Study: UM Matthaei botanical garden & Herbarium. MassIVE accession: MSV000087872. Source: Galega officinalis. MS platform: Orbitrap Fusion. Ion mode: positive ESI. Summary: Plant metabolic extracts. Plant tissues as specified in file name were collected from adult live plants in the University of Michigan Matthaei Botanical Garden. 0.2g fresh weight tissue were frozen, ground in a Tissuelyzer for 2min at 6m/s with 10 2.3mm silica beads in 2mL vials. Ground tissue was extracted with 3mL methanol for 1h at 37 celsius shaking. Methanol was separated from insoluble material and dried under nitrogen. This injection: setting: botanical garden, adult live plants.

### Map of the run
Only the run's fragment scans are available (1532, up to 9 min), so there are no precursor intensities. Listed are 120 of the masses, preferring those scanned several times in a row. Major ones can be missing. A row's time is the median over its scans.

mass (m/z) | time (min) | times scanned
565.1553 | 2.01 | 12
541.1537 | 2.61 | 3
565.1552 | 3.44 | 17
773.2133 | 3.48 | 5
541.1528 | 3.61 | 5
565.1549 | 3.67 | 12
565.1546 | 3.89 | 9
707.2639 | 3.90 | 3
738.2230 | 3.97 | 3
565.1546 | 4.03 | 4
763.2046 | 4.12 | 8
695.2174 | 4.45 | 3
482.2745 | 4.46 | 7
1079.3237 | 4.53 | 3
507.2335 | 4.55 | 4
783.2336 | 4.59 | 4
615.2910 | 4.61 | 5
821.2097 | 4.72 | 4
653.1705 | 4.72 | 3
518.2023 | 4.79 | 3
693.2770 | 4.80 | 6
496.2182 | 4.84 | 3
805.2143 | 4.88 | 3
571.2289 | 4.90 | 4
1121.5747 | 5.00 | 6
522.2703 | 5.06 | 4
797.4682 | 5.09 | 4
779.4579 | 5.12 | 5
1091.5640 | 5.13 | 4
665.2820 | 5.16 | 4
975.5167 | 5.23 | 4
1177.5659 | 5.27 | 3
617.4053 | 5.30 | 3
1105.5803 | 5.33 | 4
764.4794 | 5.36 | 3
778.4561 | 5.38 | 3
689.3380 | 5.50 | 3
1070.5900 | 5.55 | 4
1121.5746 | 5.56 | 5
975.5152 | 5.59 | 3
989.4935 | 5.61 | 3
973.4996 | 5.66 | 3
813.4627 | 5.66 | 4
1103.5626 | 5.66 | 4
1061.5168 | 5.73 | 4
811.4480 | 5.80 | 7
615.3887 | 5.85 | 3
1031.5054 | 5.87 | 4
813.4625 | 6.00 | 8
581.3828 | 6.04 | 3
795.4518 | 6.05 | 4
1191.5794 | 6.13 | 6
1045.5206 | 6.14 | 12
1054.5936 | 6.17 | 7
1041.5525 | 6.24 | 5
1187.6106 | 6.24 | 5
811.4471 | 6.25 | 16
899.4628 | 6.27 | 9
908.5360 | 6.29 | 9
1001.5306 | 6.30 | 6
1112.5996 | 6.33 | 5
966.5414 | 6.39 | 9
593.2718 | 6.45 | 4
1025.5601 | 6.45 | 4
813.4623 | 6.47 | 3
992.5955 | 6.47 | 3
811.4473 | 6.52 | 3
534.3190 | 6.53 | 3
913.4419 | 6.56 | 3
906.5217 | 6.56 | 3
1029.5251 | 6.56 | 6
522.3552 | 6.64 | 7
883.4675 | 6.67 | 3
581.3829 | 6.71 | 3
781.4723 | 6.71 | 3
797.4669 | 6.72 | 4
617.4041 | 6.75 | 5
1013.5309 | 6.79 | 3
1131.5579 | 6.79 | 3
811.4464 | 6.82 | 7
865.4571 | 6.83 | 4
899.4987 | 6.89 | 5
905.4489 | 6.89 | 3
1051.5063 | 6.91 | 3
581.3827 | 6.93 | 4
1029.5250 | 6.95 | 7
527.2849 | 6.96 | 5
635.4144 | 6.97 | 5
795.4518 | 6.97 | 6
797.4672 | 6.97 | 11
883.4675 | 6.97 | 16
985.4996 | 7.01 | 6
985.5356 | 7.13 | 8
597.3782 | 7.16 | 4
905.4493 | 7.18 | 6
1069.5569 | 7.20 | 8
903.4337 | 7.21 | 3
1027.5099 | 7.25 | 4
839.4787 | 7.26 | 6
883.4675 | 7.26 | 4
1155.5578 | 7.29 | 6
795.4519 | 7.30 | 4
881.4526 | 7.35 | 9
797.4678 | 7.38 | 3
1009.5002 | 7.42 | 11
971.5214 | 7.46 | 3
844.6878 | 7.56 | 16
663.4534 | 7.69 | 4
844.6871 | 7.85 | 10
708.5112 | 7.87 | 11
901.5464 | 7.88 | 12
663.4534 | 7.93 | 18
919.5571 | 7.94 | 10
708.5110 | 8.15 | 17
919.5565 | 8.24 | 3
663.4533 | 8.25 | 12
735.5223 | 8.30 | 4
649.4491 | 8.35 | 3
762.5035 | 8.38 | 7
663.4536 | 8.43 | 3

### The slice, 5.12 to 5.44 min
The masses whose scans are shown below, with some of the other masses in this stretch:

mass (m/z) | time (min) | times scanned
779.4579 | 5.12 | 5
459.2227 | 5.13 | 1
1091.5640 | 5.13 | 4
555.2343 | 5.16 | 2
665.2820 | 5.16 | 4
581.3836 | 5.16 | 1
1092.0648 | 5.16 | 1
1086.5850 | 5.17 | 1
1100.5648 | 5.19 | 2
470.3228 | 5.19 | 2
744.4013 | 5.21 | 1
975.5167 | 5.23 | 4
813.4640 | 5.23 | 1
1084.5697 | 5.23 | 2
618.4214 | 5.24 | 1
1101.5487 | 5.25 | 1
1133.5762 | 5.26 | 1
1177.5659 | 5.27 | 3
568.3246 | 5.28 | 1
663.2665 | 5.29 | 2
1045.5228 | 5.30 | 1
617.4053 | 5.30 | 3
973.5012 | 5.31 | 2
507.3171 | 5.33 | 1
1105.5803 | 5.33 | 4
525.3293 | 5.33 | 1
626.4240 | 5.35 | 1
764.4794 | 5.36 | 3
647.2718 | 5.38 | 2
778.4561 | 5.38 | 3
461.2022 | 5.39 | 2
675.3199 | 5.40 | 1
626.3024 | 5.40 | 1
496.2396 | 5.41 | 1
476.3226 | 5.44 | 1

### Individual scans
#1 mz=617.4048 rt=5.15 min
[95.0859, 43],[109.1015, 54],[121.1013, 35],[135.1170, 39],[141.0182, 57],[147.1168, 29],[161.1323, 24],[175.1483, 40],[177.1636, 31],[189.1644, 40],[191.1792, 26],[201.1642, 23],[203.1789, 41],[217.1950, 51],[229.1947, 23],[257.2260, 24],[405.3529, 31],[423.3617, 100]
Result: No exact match. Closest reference: a known compound, CC(=O)OCC1(C)C(OC(C)=O)CCC2(C)CC3CCC4C(=CC(=O)C5C(C)(C)C(OC(C)=O)CCC45C)CC3(C)CC21 ([M+H]+ 599.3942), shifted by +18.0106 (+H2O). That gives C36H57O8+. Likely change: water added: a hydrated form, or a less dehydrated ion of the same compound. The link is tentative.
Peaks:
423.3617 C30H47O+
405.3529 C30H45+
257.2260 C19H29+
229.1947 C17H25+
217.1950 C16H25+
203.1789 C15H23+
201.1642 C15H21+
191.1792 C14H23+
189.1644 C14H21+
177.1636 C13H21+
175.1483 C13H19+
161.1323 C12H17+
147.1168 C11H15+
141.0182 C6H5O4+
135.1170 C10H15+
121.1013 C9H13+
109.1015 C8H13+
95.0859 C7H11+

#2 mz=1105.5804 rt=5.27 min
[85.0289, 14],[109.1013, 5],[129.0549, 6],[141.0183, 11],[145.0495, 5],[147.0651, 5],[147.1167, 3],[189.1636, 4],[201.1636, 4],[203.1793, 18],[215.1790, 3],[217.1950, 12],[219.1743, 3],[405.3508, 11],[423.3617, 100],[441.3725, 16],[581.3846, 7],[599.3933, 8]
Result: Ion C54H89O23+, likely [M+H]+ of C54H88O23; structure open.
Structure candidates for C54H88O23 [M+H]+, most likely first:
Primulic acid, CC1OC(OC2C(OC3CCC4(C)C(CCC5(C)C4CC=C4C6CC(C)(C)CCC6(CO)C(O)CC45C)C3(C)C)OC(C(=O)O)C(OC3OC(COC4OC(CO)C(O)C(O)C4O)C(O)C(O)C3O)C2O)C(O)C(O)C1O (26%)
CC1OC(OC2C(OC3OC(CO)C(O)C(O)C3OC3OC(CO)C(O)C(O)C3O)OC(C(=O)OC3CCC4(C)C(CCC5(C)C4CC=C4C6CC(C)(C)CCC6(CO)C(O)CC45C)C3(C)C)C(O)C2O)C(O)C(O)C1O (6%)
none of these (68%)
Peaks:
441.3725 C30H49O2+
423.3617 C30H47O+
405.3508 C30H45+
217.1950 C16H25+
203.1793 C15H23+
147.0651 C6H11O4+
145.0495 C6H9O4+
141.0183 C6H5O4+
129.0549 C6H9O3+
109.1013 C8H13+
85.0289 C4H5O2+

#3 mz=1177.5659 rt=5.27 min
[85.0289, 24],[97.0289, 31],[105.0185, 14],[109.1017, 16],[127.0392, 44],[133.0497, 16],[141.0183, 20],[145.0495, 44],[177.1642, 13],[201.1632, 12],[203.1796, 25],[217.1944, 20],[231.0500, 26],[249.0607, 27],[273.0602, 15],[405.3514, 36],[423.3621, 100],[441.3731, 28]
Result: Composition C56H89O26+; not identified further.
Peaks:
441.3731 C30H49O2+
423.3621 C30H47O+
405.3514 C30H45+
273.0602 C11H13O8+
249.0607 C9H13O8+
231.0500 C9H11O7+
217.1944 C16H25+
203.1796 C15H23+
201.1632 C15H21+
177.1642 C13H21+
145.0495 C6H9O4+
141.0183 C6H5O4+
133.0497 C5H9O4+
127.0392 C6H7O3+
109.1017 C8H13+
105.0185 C3H5O4+
97.0289 C5H5O2+
85.0289 C4H5O2+

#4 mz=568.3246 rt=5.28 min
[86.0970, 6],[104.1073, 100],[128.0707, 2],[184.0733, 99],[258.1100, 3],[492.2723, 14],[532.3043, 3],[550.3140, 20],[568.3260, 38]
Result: Tentatively the lipid PC 18:1;O2 (C26H50NO10P, [M+H]+).
Peaks:
568.3260 C26H51NO10P+ precursor
550.3140 C26H49NO9P+ (loss of H2O)
492.2723 C23H43NO8P+ (loss of C3H8O2)
184.0733 C5H15NO4P+
104.1073 C5H14NO+
86.0970 C5H12N+

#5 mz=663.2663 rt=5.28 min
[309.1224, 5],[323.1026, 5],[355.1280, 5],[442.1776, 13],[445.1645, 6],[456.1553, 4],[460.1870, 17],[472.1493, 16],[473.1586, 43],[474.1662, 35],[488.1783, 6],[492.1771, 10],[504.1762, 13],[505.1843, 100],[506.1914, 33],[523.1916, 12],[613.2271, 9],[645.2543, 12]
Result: Best ion formula, uncertain: C34H39N4O10+.
Peaks:
645.2543 C34H37N4O9+ (loss of H2O)
506.1914 C27H28N3O7+
505.1843 C24H29N2O10+
504.1762 C27H26N3O7+
492.1771 C26H26N3O7+
474.1662 C26H24N3O6+
472.1493 C26H22N3O6+
460.1870 C26H26N3O5+
456.1553 C26H22N3O5+
445.1645 C27H25O6+
442.1776 C26H24N3O4+
355.1280 C19H19N2O5+
323.1026 C18H15N2O4+

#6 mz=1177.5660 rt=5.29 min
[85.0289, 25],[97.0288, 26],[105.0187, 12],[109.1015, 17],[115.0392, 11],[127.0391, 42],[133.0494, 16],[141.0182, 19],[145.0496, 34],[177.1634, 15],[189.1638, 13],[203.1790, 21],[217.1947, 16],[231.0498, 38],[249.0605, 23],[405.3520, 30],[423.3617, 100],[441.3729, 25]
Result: Ion C56H89O26+, likely [M+H]+ of C56H88O26; structure open.
Peaks:
441.3729 C30H49O2+
423.3617 C30H47O+
405.3520 C30H45+
249.0605 C9H13O8+
231.0498 C9H11O7+
217.1947 C16H25+
203.1790 C15H23+
189.1638 C14H21+
177.1634 C13H21+
145.0496 C6H9O4+
141.0182 C6H5O4+
133.0494 C5H9O4+
127.0391 C6H7O3+
115.0392 C5H7O3+
109.1015 C8H13+
105.0187 C3H5O4+
97.0288 C5H5O2+
85.0289 C4H5O2+

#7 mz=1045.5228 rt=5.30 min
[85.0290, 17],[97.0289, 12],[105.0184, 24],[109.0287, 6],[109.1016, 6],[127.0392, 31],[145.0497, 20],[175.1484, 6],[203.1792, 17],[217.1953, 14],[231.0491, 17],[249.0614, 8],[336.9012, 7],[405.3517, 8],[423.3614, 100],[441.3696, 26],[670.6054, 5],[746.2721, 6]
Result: Ion C51H81O22+, likely [M+H]+ of C51H80O22; structure open.
Peaks:
423.3614 C30H47O+
405.3517 C30H45+
249.0614 C9H13O8+
217.1953 C16H25+
203.1792 C15H23+
175.1484 C13H19+
145.0497 C6H9O4+
127.0392 C6H7O3+
109.1016 C8H13+
109.0287 C6H5O2+
105.0184 C3H5O4+
97.0289 C5H5O2+
85.0290 C4H5O2+

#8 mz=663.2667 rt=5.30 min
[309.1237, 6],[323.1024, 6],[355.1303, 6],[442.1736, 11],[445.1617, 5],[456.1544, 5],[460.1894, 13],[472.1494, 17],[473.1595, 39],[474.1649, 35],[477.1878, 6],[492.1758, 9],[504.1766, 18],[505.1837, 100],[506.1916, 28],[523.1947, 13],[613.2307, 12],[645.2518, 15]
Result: Best ion formula, uncertain: C34H39N4O10+.
Peaks:
613.2307 C33H33N4O8+
523.1947 C27H29N3O8+•
506.1916 C27H28N3O7+
505.1837 C24H29N2O10+
504.1766 C27H26N3O7+
492.1758 C26H26N3O7+
477.1878 C23H29N2O9+
474.1649 C26H24N3O6+
473.1595 C28H25O7+
472.1494 C26H22N3O6+
460.1894 C28H28O6+•
456.1544 C26H22N3O5+
445.1617 C22H25N2O8+
442.1736 C23H26N2O7+•
355.1303 C19H19N2O5+
323.1024 C18H15N2O4+
309.1237 C18H17N2O3+

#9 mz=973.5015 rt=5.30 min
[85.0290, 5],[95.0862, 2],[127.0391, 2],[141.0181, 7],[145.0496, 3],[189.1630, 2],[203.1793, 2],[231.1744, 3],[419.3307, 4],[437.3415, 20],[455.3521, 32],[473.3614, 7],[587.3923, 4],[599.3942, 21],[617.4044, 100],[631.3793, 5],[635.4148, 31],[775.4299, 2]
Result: Tentatively CC1(C)CCC2(C(=O)OC3OC(CO)C(O)C(O)C3O)CCC3(C)C(=CCC4C5(C)CCC(OC6OC(C(=O)O)C(O)C(O)C6OC6OC(CO)C(O)C(O)C6O)C(C)(CO)C5CCC43C)C2C1 or a related isomer (C48H76O20, [M+H]+).
Structure candidates for C48H76O20 [M+H]+, most likely first:
CC1(C)CCC2(C(=O)OC3OC(CO)C(O)C(O)C3O)CCC3(C)C(=CCC4C5(C)CCC(OC6OC(C(=O)O)C(O)C(O)C6OC6OC(CO)C(O)C(O)C6O)C(C)(CO)C5CCC43C)C2C1 (22%)
CC1(COC2OC(CO)C(O)C(O)C2O)CC(=O)C2(C)CCC3(C)C(=CCC4C5(C)CCC(OC6OC(C(=O)O)C(O)C(O)C6OC6OC(CO)C(O)C(O)C6O)C(C)(CO)C5CCC43C)C2C1 (5%)
CC1(C)CCC2(C(=O)OC3OC(CO)C(O)C(O)C3O)CCC3(C)C(=CCC4C5(C)CCC(OC6OC(C(=O)O)C(O)C(OC7OC(CO)C(O)C(O)C7O)C6O)C(C)(CO)C5CCC43C)C2C1 (4%)
CC1(C)CCC2(C(=O)OC3OC(CO)C(O)C(O)C3O)CCC3(C)C(=CCC4C5(C)CCC(OC6OC(CO)C(O)C(OC7OC(C(=O)O)C(O)C(O)C7O)C6O)C(C)(CO)C5CCC43C)C2C1 (3%)
none of these (66%)
Peaks:
635.4148 C36H59O9+
617.4044 C36H57O8+
599.3942 C36H55O7+
473.3614 C30H49O4+
455.3521 C30H47O3+
437.3415 C30H45O2+
419.3307 C30H43O+
141.0181 C6H5O4+
85.0290 C4H5O2+

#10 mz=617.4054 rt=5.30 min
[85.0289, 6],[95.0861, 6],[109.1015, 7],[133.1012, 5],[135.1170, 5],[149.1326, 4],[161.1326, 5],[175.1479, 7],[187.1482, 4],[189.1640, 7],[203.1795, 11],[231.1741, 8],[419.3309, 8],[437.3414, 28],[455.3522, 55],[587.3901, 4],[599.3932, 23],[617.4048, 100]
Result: Composition C36H57O8+; not identified further.
Peaks:
617.4048 C36H57O8+ precursor
599.3932 C36H55O7+ (loss of H2O)
455.3522 C30H47O3+
437.3414 C30H45O2+
419.3309 C30H43O+
231.1741 C16H23O+
203.1795 C15H23+
189.1640 C14H21+
187.1482 C14H19+
175.1479 C13H19+
161.1326 C12H17+
135.1170 C10H15+
133.1012 C10H13+
109.1015 C8H13+
95.0861 C7H11+
85.0289 C4H5O2+

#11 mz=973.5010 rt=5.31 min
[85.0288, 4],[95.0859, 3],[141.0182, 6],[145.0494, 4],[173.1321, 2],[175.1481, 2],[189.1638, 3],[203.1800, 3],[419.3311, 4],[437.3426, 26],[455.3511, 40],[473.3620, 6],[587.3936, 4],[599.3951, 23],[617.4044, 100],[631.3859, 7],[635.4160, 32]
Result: Tentatively CC1(C)CCC2(C(=O)OC3OC(CO)C(O)C(O)C3O)CCC3(C)C(=CCC4C5(C)CCC(OC6OC(C(=O)O)C(O)C(O)C6OC6OC(CO)C(O)C(O)C6O)C(C)(CO)C5CCC43C)C2C1 or a related isomer (C48H76O20, [M+H]+).
Structure candidates for C48H76O20 [M+H]+, most likely first:
CC1(C)CCC2(C(=O)OC3OC(CO)C(O)C(O)C3O)CCC3(C)C(=CCC4C5(C)CCC(OC6OC(C(=O)O)C(O)C(O)C6OC6OC(CO)C(O)C(O)C6O)C(C)(CO)C5CCC43C)C2C1 (22%)
CC1(COC2OC(CO)C(O)C(O)C2O)CC(=O)C2(C)CCC3(C)C(=CCC4C5(C)CCC(OC6OC(C(=O)O)C(O)C(O)C6OC6OC(CO)C(O)C(O)C6O)C(C)(CO)C5CCC43C)C2C1 (5%)
CC1(C)CCC2(C(=O)OC3OC(CO)C(O)C(O)C3O)CCC3(C)C(=CCC4C5(C)CCC(OC6OC(C(=O)O)C(O)C(OC7OC(CO)C(O)C(O)C7O)C6O)C(C)(CO)C5CCC43C)C2C1 (4%)
CC1(C)CCC2(C(=O)OC3OC(CO)C(O)C(O)C3O)CCC3(C)C(=CCC4C5(C)CCC(OC6OC(CO)C(O)C(OC7OC(C(=O)O)C(O)C(O)C7O)C6O)C(C)(CO)C5CCC43C)C2C1 (3%)
none of these (66%)
Peaks:
635.4160 C36H59O9+
631.3859 C36H55O9+
617.4044 C36H57O8+
599.3951 C36H55O7+
587.3936 C35H55O7+
473.3620 C30H49O4+
455.3511 C30H47O3+
437.3426 C30H45O2+
419.3311 C30H43O+
141.0182 C6H5O4+
85.0288 C4H5O2+

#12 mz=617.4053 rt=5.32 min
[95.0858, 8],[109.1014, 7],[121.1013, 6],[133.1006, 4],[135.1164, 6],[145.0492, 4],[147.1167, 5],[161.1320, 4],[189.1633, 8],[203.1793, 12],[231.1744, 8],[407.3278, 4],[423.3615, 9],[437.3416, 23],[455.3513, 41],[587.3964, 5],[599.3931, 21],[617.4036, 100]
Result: Composition C36H57O8+; not identified further.
Peaks:
617.4036 C36H57O8+ precursor
599.3931 C36H55O7+ (loss of H2O)
587.3964 C35H55O7+ (loss of CH2O)
455.3513 C30H47O3+
437.3416 C30H45O2+
423.3615 C30H47O+
231.1744 C16H23O+
203.1793 C15H23+
189.1633 C14H21+
161.1320 C12H17+
147.1167 C11H15+
145.0492 C6H9O4+
135.1164 C10H15+
133.1006 C10H13+
121.1013 C9H13+
109.1014 C8H13+
95.0858 C7H11+

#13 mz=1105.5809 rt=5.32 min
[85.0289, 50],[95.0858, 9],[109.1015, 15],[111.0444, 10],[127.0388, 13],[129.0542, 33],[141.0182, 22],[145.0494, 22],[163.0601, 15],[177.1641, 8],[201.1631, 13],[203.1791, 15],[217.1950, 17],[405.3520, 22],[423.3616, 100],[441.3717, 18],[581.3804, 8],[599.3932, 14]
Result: Ion C54H89O23+, likely [M+H]+ of C54H88O23; structure open.
Structure candidates for C54H88O23 [M+H]+, most likely first:
Primulic acid, CC1OC(OC2C(OC3CCC4(C)C(CCC5(C)C4CC=C4C6CC(C)(C)CCC6(CO)C(O)CC45C)C3(C)C)OC(C(=O)O)C(OC3OC(COC4OC(CO)C(O)C(O)C4O)C(O)C(O)C3O)C2O)C(O)C(O)C1O (26%)
CC1OC(OC2C(OC3OC(CO)C(O)C(O)C3OC3OC(CO)C(O)C(O)C3O)OC(C(=O)OC3CCC4(C)C(CCC5(C)C4CC=C4C6CC(C)(C)CCC6(CO)C(O)CC45C)C3(C)C)C(O)C2O)C(O)C(O)C1O (6%)
none of these (68%)
Peaks:
441.3717 C30H49O2+
423.3616 C30H47O+
405.3520 C30H45+
217.1950 C16H25+
203.1791 C15H23+
201.1631 C15H21+
177.1641 C13H21+
163.0601 C6H11O5+
145.0494 C6H9O4+
141.0182 C6H5O4+
129.0542 C6H9O3+
127.0388 C6H7O3+
111.0444 C6H7O2+
109.1015 C8H13+
95.0858 C7H11+
85.0289 C4H5O2+

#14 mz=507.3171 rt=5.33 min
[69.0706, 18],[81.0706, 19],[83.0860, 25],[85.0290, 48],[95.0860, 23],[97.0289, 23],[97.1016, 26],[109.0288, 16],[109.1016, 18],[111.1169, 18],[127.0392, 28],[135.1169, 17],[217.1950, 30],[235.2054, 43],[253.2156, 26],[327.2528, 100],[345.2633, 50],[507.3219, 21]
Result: Best ion formula, uncertain: C25H47O10+.
Peaks:
507.3219 C25H47O10+ precursor
345.2633 C19H37O5+
327.2528 C19H35O4+
253.2156 C16H29O2+
235.2054 C16H27O+
217.1950 C16H25+
135.1169 C10H15+
127.0392 C6H7O3+
111.1169 C8H15+
109.1016 C8H13+
109.0288 C6H5O2+
97.1016 C7H13+
97.0289 C5H5O2+
95.0860 C7H11+
85.0290 C4H5O2+
83.0860 C6H11+
81.0706 C6H9+
69.0706 C5H9+

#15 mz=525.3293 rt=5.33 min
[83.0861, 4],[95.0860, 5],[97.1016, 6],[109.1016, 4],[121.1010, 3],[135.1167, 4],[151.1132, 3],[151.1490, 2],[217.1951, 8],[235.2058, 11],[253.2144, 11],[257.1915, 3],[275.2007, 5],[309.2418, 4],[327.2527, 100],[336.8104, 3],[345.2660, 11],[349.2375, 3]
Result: Tentatively the lipid MGMG 16:0;O2 (C25H48O11, [M+H]+).
Peaks:
327.2527 C19H35O4+
275.2007 C18H27O2+
235.2058 C16H27O+
217.1951 C16H25+
97.1016 C7H13+
95.0860 C7H11+
83.0861 C6H11+

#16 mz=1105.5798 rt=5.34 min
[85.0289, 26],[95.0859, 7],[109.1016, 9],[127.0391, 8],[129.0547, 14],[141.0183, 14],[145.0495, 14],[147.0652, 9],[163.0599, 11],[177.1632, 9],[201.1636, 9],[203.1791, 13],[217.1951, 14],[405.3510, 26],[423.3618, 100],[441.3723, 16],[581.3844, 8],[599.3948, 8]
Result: Ion C54H89O23+, likely [M+H]+ of C54H88O23; structure open.
Structure candidates for C54H88O23 [M+H]+, most likely first:
Primulic acid, CC1OC(OC2C(OC3CCC4(C)C(CCC5(C)C4CC=C4C6CC(C)(C)CCC6(CO)C(O)CC45C)C3(C)C)OC(C(=O)O)C(OC3OC(COC4OC(CO)C(O)C(O)C4O)C(O)C(O)C3O)C2O)C(O)C(O)C1O (26%)
CC1OC(OC2C(OC3OC(CO)C(O)C(O)C3OC3OC(CO)C(O)C(O)C3O)OC(C(=O)OC3CCC4(C)C(CCC5(C)C4CC=C4C6CC(C)(C)CCC6(CO)C(O)CC45C)C3(C)C)C(O)C2O)C(O)C(O)C1O (6%)
none of these (68%)
Peaks:
441.3723 C30H49O2+
423.3618 C30H47O+
405.3510 C30H45+
217.1951 C16H25+
203.1791 C15H23+
201.1636 C15H21+
177.1632 C13H21+
163.0599 C6H11O5+
147.0652 C6H11O4+
145.0495 C6H9O4+
141.0183 C6H5O4+
129.0547 C6H9O3+
127.0391 C6H7O3+
109.1016 C8H13+
95.0859 C7H11+
85.0289 C4H5O2+

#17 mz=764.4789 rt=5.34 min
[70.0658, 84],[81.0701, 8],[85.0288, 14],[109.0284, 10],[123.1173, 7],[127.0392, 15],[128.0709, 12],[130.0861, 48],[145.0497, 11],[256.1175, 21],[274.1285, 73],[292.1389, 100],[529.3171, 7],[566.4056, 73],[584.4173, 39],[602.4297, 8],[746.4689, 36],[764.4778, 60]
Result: Mass differences fit H2O to 746.4689, C6H12O6 to 584.4173. By mass alone: 145.0497 C6H9O4+, 128.0709 C6H10NO2+, 127.0392 C6H7O3+, 123.1173 C9H15+, 109.0284 C6H5O2+, 85.0288 C4H5O2+, 81.0701 C6H9+, 70.0658 C4H8N+. Commonly read as 70.0658 (proline immonium), though other structures fit. Formula: undetermined. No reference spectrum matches.

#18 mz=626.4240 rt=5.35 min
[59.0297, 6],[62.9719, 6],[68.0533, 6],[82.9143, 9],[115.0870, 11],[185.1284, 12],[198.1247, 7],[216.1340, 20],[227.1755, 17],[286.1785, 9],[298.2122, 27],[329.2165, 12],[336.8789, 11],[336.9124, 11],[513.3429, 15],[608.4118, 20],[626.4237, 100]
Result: Ion C30H56N7O7+, likely [M+H]+ of C30H55N7O7; structure open. This scan alone may not settle the call.
Peaks:
626.4237 C30H56N7O7+ precursor
608.4118 C30H54N7O6+ (loss of H2O)
329.2165 C13H27N7O3+•
298.2122 C15H28N3O3+
286.1785 C14H20N7+
227.1755 C12H23N2O2+
216.1340 C9H18N3O3+
198.1247 C9H16N3O2+
185.1284 C9H17N2O2+
115.0870 C5H11N2O+

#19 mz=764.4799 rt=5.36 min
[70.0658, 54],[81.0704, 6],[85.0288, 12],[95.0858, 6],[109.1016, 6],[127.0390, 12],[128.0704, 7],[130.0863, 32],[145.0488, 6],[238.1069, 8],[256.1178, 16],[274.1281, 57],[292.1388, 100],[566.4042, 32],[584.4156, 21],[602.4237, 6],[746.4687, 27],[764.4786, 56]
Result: By mass alone: 130.0863 C6H12NO2+, 127.0390 C6H7O3+, 109.1016 C8H13+, 95.0858 C7H11+, 85.0288 C4H5O2+, 81.0704 C6H9+, 70.0658 C4H8N+. Commonly read as 70.0658 (proline immonium), though other structures fit. Formula: undetermined. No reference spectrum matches.

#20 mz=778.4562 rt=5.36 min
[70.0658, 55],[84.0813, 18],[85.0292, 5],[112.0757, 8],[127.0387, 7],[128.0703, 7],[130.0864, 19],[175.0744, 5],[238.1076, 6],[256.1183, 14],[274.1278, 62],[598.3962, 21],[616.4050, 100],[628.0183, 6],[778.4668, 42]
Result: Mass differences fit C6H10O5 to 616.4050, C6H12O6 to 598.3962. By mass alone: 130.0864 C6H12NO2+, 112.0757 C6H10NO+, 84.0813 C5H10N+, 70.0658 C4H8N+. Commonly read as 84.0813 (lysine or pipecolate immonium), 70.0658 (proline immonium), though other structures fit. Formula: undetermined. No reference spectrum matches.

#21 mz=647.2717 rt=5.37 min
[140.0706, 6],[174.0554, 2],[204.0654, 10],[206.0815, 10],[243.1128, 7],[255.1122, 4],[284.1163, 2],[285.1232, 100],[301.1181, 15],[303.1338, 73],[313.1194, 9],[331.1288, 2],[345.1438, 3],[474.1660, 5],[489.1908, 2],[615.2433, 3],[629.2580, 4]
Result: By mass alone: 140.0706 C7H10NO2+. Tentative formulas, best first: C37H40N2NaO7+, score 0.24. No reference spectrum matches.

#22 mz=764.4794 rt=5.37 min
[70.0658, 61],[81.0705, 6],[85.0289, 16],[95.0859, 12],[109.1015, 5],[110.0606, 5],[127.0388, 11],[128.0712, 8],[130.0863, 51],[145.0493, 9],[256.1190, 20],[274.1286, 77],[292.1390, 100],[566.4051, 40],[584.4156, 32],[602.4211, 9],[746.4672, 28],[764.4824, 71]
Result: Mass differences fit C6H12O6 to 584.4156. By mass alone: 130.0863 C6H12NO2+, 128.0712 C6H10NO2+, 127.0388 C6H7O3+, 110.0606 C6H8NO+, 109.1015 C8H13+, 95.0859 C7H11+, 85.0289 C4H5O2+, 81.0705 C6H9+, 70.0658 C4H8N+. Commonly read as 70.0658 (proline immonium), though other structures fit. Formula: undetermined. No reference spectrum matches.

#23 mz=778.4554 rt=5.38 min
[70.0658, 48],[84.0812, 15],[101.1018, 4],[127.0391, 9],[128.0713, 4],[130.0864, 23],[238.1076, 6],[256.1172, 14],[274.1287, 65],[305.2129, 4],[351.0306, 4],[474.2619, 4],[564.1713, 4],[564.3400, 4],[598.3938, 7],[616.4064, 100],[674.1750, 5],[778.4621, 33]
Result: Mass differences fit C6H10O5 to 616.4064. By mass alone: 130.0864 C6H12NO2+, 127.0391 C6H7O3+, 84.0812 C5H10N+, 70.0658 C4H8N+. Commonly read as 70.0658 (proline immonium), though other structures fit. Formula: undetermined. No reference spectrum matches.

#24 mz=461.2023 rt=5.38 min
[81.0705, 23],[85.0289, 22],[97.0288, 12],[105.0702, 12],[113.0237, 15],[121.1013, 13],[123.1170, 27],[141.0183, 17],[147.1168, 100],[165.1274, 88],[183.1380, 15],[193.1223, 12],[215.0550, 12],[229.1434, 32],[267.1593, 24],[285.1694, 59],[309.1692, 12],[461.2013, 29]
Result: Best ion formula, uncertain: C21H33O11+.
Peaks:
461.2013 C21H33O11+ precursor
309.1692 C17H25O5+
285.1694 C15H25O5+
267.1593 C15H23O4+
229.1434 C12H21O4+
215.0550 C9H11O6+
193.1223 C12H17O2+
183.1380 C11H19O2+
165.1274 C11H17O+
147.1168 C11H15+
141.0183 C6H5O4+
123.1170 C9H15+
121.1013 C9H13+
113.0237 C5H5O3+
105.0702 C8H9+
97.0288 C5H5O2+
85.0289 C4H5O2+
81.0705 C6H9+

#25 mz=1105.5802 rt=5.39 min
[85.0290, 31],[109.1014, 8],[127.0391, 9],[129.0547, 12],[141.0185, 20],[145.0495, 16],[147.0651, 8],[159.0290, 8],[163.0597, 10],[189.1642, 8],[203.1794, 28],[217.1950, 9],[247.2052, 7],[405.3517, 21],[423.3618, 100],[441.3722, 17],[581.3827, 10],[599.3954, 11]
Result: Ion C54H89O23+, likely [M+H]+ of C54H88O23; structure open. Likely class: Prenol lipids.
Structure candidates for C54H88O23 [M+H]+, most likely first:
Primulic acid, CC1OC(OC2C(OC3CCC4(C)C(CCC5(C)C4CC=C4C6CC(C)(C)CCC6(CO)C(O)CC45C)C3(C)C)OC(C(=O)O)C(OC3OC(COC4OC(CO)C(O)C(O)C4O)C(O)C(O)C3O)C2O)C(O)C(O)C1O (26%)
CC1OC(OC2C(OC3OC(CO)C(O)C(O)C3OC3OC(CO)C(O)C(O)C3O)OC(C(=O)OC3CCC4(C)C(CCC5(C)C4CC=C4C6CC(C)(C)CCC6(CO)C(O)CC45C)C3(C)C)C(O)C2O)C(O)C(O)C1O (6%)
none of these (68%)
Peaks:
441.3722 C30H49O2+
423.3618 C30H47O+
405.3517 C30H45+
247.2052 C17H27O+
217.1950 C16H25+
203.1794 C15H23+
189.1642 C14H21+
163.0597 C6H11O5+
159.0290 C6H7O5+
147.0651 C6H11O4+
145.0495 C6H9O4+
141.0185 C6H5O4+
129.0547 C6H9O3+
127.0391 C6H7O3+
109.1014 C8H13+
85.0290 C4H5O2+

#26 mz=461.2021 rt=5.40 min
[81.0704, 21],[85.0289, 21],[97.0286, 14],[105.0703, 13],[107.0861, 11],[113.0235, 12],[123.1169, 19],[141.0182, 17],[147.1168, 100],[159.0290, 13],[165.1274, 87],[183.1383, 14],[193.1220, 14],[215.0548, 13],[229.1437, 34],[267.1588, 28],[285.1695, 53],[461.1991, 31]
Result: Best ion formula, uncertain: C21H33O11+.
Peaks:
461.1991 C21H33O11+ precursor
285.1695 C15H25O5+
267.1588 C15H23O4+
229.1437 C12H21O4+
215.0548 C9H11O6+
193.1220 C12H17O2+
183.1383 C11H19O2+
165.1274 C11H17O+
159.0290 C6H7O5+
147.1168 C11H15+
141.0182 C6H5O4+
123.1169 C9H15+
113.0235 C5H5O3+
107.0861 C8H11+
105.0703 C8H9+
97.0286 C5H5O2+
85.0289 C4H5O2+
81.0704 C6H9+

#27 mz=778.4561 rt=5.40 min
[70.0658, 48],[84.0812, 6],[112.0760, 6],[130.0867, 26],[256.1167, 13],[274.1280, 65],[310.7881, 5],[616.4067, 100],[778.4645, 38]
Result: Mass differences fit C6H10O5 to 616.4067. By mass alone: 130.0867 C6H12NO2+, 112.0760 C6H10NO+, 84.0812 C5H10N+, 70.0658 C4H8N+. Commonly read as 70.0658 (proline immonium), though other structures fit. Formula: undetermined. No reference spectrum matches.

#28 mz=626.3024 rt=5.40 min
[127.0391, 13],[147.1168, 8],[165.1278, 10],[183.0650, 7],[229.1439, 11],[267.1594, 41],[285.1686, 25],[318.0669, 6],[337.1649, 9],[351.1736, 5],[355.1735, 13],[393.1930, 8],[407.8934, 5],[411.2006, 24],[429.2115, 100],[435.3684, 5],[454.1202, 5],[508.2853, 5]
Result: Ion C27H48NO15+, likely [M+NH4]+ of C27H44O15; structure open.
Peaks:
454.1202 C16H24NO14+
429.2115 C21H33O9+
337.1649 C18H25O6+
318.0669 C8H16NO12+
267.1594 C15H23O4+
229.1439 C12H21O4+
183.0650 C9H11O4+
165.1278 C11H17O+
147.1168 C11H15+
127.0391 C6H7O3+

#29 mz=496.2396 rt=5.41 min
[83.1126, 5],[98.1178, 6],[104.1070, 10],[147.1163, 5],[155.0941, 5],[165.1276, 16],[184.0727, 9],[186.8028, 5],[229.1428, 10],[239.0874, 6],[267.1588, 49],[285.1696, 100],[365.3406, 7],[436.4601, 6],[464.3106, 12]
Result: Ion C21H38NO12+, likely [M+NH4]+ of C21H34O12; structure open.
Peaks:
285.1696 C15H25O5+
267.1588 C15H23O4+
229.1428 C12H21O4+
165.1276 C11H17O+
147.1163 C11H15+

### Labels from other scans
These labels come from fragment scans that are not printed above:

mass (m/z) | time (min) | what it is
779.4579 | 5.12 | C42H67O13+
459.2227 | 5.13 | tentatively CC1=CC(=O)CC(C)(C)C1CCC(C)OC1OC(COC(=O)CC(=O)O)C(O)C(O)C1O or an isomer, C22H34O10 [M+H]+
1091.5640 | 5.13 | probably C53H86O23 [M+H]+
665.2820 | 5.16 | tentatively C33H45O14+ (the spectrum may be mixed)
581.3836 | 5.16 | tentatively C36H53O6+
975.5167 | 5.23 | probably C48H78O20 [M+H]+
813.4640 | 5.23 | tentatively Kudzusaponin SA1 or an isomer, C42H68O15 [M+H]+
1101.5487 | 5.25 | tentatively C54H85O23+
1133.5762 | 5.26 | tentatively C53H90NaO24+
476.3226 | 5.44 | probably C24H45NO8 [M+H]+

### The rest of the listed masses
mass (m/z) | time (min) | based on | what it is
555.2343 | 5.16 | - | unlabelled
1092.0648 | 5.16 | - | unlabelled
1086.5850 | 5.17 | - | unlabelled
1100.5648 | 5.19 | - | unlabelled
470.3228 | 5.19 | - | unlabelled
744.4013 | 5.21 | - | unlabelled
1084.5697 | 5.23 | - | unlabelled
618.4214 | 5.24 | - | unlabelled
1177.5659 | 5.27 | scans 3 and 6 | probably C56H88O26 [M+H]+
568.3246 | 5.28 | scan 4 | tentatively PC 18:1;O2, C26H50NO10P [M+H]+
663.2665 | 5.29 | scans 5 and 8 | tentatively C34H39N4O10+
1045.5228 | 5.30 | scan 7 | probably C51H80O22 [M+H]+
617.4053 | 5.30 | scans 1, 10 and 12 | C36H57O8+
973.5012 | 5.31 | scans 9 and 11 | tentatively CC1(C)CCC2(C(=O)OC3OC(CO)C(O)C(O)C3O)CCC3(C)C(=CCC4C5(C)CCC(OC6OC(C(=O)O)C(O)C(O)C6OC6OC(CO)C(O)C(O)C6O)C(C)(CO)C5CCC43C)C2C1 or an isomer, C48H76O20 [M+H]+
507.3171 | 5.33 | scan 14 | tentatively C25H47O10+
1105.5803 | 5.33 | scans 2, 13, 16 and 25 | probably C54H88O23 [M+H]+
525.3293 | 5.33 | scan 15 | tentatively MGMG 16:0;O2, C25H48O11 [M+H]+
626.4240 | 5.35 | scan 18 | probably C30H55N7O7 [M+H]+
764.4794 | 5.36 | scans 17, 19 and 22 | unlabelled
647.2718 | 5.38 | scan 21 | unlabelled
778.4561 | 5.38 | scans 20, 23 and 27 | unlabelled
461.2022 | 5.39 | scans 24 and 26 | tentatively C21H33O11+
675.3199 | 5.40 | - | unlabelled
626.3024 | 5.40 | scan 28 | probably C27H44O15 [M+NH4]+
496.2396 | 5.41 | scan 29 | probably C21H34O12 [M+NH4]+